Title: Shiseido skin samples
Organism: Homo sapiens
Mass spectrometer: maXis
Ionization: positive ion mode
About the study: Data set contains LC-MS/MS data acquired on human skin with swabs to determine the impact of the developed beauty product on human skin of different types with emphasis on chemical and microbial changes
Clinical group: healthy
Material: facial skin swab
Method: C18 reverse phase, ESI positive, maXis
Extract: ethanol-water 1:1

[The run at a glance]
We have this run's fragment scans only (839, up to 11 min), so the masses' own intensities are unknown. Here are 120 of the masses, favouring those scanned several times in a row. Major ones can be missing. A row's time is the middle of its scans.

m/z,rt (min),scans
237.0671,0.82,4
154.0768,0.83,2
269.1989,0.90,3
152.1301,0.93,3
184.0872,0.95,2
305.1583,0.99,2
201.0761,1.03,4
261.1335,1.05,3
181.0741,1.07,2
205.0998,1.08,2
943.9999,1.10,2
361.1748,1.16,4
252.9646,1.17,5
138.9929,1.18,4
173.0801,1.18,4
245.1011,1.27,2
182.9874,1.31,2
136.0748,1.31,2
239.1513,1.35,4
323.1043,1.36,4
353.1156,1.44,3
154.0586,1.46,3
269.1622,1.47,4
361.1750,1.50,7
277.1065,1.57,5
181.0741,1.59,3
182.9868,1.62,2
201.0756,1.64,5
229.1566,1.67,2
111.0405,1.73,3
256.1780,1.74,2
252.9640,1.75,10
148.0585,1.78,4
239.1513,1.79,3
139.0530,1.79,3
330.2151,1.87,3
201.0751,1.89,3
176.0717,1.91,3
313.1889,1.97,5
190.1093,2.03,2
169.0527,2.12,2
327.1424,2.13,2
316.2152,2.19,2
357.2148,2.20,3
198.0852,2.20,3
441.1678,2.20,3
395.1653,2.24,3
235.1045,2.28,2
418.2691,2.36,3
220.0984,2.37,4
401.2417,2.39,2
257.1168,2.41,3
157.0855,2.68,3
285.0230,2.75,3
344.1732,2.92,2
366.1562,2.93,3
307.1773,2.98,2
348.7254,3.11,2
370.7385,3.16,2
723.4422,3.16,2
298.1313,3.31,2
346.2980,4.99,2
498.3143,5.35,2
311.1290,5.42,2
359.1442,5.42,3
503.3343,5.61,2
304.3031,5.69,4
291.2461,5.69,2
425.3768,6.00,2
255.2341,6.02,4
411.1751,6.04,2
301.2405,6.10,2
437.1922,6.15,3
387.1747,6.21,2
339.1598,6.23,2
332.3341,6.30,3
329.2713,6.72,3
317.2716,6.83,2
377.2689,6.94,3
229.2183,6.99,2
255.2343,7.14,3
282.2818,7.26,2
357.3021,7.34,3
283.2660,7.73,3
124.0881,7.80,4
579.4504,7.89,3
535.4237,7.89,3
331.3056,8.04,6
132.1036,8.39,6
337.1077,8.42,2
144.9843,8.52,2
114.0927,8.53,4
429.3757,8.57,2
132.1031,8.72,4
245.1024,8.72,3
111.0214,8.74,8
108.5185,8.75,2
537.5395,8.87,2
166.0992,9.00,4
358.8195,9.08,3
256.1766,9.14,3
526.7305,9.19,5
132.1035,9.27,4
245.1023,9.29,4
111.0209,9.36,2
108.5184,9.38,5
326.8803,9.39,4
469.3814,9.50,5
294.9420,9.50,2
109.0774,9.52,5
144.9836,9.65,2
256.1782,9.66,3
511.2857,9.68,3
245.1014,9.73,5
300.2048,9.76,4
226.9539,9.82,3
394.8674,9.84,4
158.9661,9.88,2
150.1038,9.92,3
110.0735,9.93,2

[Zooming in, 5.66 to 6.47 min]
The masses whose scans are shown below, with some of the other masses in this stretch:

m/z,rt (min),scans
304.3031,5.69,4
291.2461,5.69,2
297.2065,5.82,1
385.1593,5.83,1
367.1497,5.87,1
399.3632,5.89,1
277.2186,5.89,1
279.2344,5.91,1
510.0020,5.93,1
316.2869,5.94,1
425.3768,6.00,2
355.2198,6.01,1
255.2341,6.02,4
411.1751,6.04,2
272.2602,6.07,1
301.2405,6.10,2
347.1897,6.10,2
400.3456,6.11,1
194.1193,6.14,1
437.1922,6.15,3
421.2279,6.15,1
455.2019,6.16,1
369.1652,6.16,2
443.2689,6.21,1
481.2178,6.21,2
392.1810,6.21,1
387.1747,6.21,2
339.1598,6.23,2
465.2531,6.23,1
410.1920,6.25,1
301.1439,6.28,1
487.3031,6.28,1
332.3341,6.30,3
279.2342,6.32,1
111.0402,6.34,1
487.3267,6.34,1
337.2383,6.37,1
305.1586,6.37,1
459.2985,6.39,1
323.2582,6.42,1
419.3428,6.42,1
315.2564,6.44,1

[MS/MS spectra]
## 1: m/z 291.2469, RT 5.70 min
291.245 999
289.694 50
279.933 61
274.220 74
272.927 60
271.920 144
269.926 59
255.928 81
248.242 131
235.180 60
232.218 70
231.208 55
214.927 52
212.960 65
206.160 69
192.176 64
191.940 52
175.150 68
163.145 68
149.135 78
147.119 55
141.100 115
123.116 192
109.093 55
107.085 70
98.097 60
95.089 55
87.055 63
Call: Mass differences fit NH3 to 274.220, HNCO to 248.242. Low-mass fragments fit 98.097 C6H12N+, 87.055 C3H7N2O+.

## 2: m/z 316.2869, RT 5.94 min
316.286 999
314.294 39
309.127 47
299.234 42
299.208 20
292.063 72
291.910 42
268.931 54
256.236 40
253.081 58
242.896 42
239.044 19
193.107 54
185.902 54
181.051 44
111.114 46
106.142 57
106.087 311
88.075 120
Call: Likely formula C18H37NO3 ([M+H]+, ion C18H38NO3+).

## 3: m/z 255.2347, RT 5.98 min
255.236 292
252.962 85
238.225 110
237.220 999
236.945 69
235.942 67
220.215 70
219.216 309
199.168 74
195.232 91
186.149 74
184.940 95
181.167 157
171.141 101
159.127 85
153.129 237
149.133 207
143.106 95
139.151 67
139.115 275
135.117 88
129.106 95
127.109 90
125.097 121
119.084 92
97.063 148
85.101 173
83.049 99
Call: Ion formula C16H31O2+; adduct and structure open. This scan alone may not settle the call. Confidence 0.96.
Fragment ions:
  237.220: C16H29O+
  199.168: C12H23O2+
  153.129: C10H17O+
  143.106: C8H15O2+
  135.117: C10H15+
  125.097: C8H13O+
  119.084: C9H11+
  97.063: C6H9O+
  85.101: C6H13+
  83.049: C5H7O+

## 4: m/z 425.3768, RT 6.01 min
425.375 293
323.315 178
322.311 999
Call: Tentatively CCCCCCCCC=CCCCCCCCC(=O)NCCC[N+](C)(C)CC(=O)[O-] or a related isomer (C25H48N2O3, [M+H]+). Confidence 0.69.
Fragment ions:
  425.375: C25H49N2O3+ precursor
  322.311: C21H40NO+

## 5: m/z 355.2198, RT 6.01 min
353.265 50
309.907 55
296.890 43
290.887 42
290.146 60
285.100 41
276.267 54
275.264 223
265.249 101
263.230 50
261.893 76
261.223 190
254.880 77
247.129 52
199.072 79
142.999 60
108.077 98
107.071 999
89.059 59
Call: Tentatively 2-(2-dodecoxyethoxy)ethyl hydrogen sulfate, CCCCCCCCCCCCOCCOCCOS(=O)(=O)O or a related isomer (C16H34O6S, [M+H]+). This scan alone may not settle the call. Confidence 0.60.
Fragment ions:
  107.071: C4H11O3+
  89.059: C4H9O2+

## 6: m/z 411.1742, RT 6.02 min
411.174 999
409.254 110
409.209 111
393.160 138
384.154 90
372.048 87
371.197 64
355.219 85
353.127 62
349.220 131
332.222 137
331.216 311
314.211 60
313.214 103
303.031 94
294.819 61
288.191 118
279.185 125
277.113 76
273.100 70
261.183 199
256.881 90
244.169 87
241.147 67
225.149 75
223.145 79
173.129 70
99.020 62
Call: Candidate ion formulas, none certain: C23H27N2O3S+ 0.27. Mass differences fit SO3 to 331.216.

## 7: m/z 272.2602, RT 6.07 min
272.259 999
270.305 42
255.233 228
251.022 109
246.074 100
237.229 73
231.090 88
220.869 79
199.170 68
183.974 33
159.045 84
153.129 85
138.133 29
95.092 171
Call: Ion formula C16H34NO2+; adduct and structure open. This scan alone may not settle the call.

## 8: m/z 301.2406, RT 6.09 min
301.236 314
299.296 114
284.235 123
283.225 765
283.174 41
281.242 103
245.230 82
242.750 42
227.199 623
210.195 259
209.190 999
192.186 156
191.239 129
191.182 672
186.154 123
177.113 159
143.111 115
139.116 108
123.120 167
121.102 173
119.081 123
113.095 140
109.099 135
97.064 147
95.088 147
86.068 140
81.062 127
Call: Likely formula C17H32O4 ([M+H]+, ion C17H33O4+). Confidence 0.81. Class: Glycerolipids.
Fragment ions:
  301.236: C17H33O4+ precursor
  283.225: C17H31O3+
  227.199: C14H27O2+
  209.190: C14H25O+
  121.102: C9H13+
  113.095: C7H13O+
  109.099: C8H13+
  97.064: C6H9O+

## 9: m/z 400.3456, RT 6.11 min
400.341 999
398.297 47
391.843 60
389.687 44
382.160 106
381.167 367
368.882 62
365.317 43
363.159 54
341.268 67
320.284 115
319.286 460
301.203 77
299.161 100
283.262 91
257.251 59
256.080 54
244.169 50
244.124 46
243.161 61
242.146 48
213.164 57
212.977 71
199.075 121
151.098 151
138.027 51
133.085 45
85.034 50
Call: Best ion formula, uncertain: C23H46NO4+. This scan alone may not settle the call.

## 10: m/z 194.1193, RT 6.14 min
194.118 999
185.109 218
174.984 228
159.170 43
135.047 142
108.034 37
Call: Best ion formula, uncertain: C11H16NO2+. This scan alone may not settle the call.

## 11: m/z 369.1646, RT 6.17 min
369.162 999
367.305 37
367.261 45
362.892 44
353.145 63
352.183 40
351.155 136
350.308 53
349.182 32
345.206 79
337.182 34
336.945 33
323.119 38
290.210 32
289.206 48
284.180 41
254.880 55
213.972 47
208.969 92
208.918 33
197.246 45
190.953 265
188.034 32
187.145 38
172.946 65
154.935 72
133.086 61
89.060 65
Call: Mass differences fit H2O to 351.155, SO3 to 289.206. Low-mass fragments fit 89.060 C4H9O2+.

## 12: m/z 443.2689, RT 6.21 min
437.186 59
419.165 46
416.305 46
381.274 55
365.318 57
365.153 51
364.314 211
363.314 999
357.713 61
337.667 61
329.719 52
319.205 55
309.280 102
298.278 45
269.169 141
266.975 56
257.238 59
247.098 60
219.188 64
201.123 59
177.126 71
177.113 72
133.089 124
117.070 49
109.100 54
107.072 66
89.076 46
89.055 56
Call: Tentatively CCCCCCCCCCCCOCCOCCOCCOCCOS(=O)(=O)O or a related isomer (C20H42O8S, [M+H]+). This scan alone may not settle the call. Confidence 0.53.
Fragment ions:
  363.314: C20H43O5+
  177.126: C12H17O+
  177.113: C8H17O4+
  117.070: C9H9+
  109.100: C8H13+
  107.072: C4H11O3+

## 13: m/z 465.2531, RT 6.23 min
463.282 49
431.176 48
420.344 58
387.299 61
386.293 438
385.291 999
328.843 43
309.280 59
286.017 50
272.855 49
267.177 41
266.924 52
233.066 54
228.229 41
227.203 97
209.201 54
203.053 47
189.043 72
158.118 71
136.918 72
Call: Comes out with scan 12, and the two masses fit one molecule, C20H42O8S, as [M+H]+ there and [M+Na]+ here. The ion is then C20H42NaO8S+.
Chance of each structure for C20H42O8S [M+Na]+:
  CCCCCCCCCCCCOCCOCCOCCOCCOS(=O)(=O)O, p=0.15
  not listed, p=0.85
Fragment ions:
  385.291: C20H42NaO5+
  309.280: C18H38NaO2+
  267.177: C14H28NaOS+
  227.203: C14H27O2+

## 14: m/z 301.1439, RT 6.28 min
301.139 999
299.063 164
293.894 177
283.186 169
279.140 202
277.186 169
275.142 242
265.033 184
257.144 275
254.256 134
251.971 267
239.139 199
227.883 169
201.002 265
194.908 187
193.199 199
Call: Best ion formula, uncertain: C16H22NaO4+. This ion alone may not settle the call. Much of the strong signal is not assigned to this ion.

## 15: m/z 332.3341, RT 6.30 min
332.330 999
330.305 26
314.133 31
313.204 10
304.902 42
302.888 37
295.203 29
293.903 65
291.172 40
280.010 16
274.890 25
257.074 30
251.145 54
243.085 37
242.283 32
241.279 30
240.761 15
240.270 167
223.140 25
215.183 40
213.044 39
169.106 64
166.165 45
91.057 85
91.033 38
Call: Tentatively Benzyl-dimethyl-tetradecylammonium, CCCCCCCCCCCCCC[N+](C)(C)Cc1ccccc1 or a related isomer (C23H42N, [M]+).

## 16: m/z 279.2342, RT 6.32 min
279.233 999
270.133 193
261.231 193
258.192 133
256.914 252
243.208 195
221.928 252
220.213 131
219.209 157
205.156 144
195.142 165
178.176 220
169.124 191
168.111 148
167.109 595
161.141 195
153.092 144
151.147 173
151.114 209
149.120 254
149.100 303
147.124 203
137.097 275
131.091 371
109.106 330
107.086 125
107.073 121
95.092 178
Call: Best ion formula, uncertain: C18H31O2+. This scan alone may not settle the call. Much of the strong signal is not assigned to this ion.

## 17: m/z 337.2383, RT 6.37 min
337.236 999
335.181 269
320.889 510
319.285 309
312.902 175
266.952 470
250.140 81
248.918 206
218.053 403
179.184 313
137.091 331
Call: Best ion formula, uncertain: C20H33O4+. This scan alone may not settle the call.

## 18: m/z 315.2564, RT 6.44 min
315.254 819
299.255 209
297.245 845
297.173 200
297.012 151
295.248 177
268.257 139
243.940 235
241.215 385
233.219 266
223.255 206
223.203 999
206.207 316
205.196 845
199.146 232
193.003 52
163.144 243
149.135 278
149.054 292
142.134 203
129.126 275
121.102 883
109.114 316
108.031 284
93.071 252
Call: A weak lead: MG 15:1, C18H34O4, [M+H]+. This scan alone may not settle the call. Confidence 0.68.
Fragment ions:
  315.254: C18H35O4+ precursor
  297.245: C18H33O3+
  241.215: C15H29O2+
  223.203: C15H27O+
  205.196: C15H25+
  199.146: C15H19+
  129.126: C8H17O+
  121.102: C9H13+
  93.071: C7H9+

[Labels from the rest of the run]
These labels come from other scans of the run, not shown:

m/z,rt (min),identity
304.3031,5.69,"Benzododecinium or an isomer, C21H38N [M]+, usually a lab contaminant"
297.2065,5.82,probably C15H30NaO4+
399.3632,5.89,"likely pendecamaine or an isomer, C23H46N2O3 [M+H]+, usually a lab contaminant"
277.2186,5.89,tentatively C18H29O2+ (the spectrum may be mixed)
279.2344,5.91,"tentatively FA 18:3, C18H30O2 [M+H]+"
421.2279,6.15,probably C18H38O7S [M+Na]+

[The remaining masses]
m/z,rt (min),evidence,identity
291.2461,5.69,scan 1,unassigned
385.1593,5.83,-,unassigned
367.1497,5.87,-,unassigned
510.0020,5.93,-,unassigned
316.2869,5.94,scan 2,probably C18H37NO3 [M+H]+
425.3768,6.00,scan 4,"tentatively CCCCCCCCC=CCCCCCCCC(=O)NCCC[N+](C)(C)CC(=O)[O-] or an isomer, C25H48N2O3 [M+H]+, usually a lab contaminant"
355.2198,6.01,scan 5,"tentatively 2-(2-dodecoxyethoxy)ethyl hydrogen sulfate or an isomer, C16H34O6S [M+H]+, usually a lab contaminant"
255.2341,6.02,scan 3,probably C16H31O2+
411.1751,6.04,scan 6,unassigned
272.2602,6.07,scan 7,probably C16H34NO2+
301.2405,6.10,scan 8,probably C17H32O4 [M+H]+
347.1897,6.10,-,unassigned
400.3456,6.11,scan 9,tentatively C23H46NO4+
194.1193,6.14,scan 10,tentatively C11H16NO2+
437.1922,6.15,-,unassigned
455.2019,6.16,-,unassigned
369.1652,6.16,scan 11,unassigned
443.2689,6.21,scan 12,"tentatively CCCCCCCCCCCCOCCOCCOCCOCCOS(=O)(=O)O or an isomer, C20H42O8S [M+H]+, usually a lab contaminant"
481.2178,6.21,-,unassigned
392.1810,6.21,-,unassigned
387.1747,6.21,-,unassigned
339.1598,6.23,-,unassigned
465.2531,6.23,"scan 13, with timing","probably [M+Na]+ of the molecule that gives 443.2689 (tentatively CCCCCCCCCCCCOCCOCCOCCOCCOS(=O)(=O)O or an isomer), usually a lab contaminant"
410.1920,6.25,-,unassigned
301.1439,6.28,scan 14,tentatively C16H22NaO4+ (the spectrum may be mixed)
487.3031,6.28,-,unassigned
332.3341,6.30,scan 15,"tentatively Benzyl-dimethyl-tetradecylammonium or an isomer, C23H42N [M]+, usually a lab contaminant"
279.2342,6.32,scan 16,tentatively C18H31O2+ (the spectrum may be mixed)
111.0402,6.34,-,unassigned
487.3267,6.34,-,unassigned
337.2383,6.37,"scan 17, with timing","tentatively C20H33O4+, though it may just be [M+Na]+ of the molecule that gives 315.2564 (tentatively MG 15:1)"
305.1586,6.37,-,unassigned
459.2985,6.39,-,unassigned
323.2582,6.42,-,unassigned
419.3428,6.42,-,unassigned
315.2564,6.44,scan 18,"tentatively MG 15:1, C18H34O4 [M+H]+"

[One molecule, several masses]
- At 6.21 min, 2 masses probably come from one molecule, tentatively CCCCCCCCCCCCOCCOCCOCCOCCOS(=O)(=O)O or an isomer (C20H42O8S), usually a lab contaminant: 443.2689 [M+H]+ and 465.2531 [M+Na]+.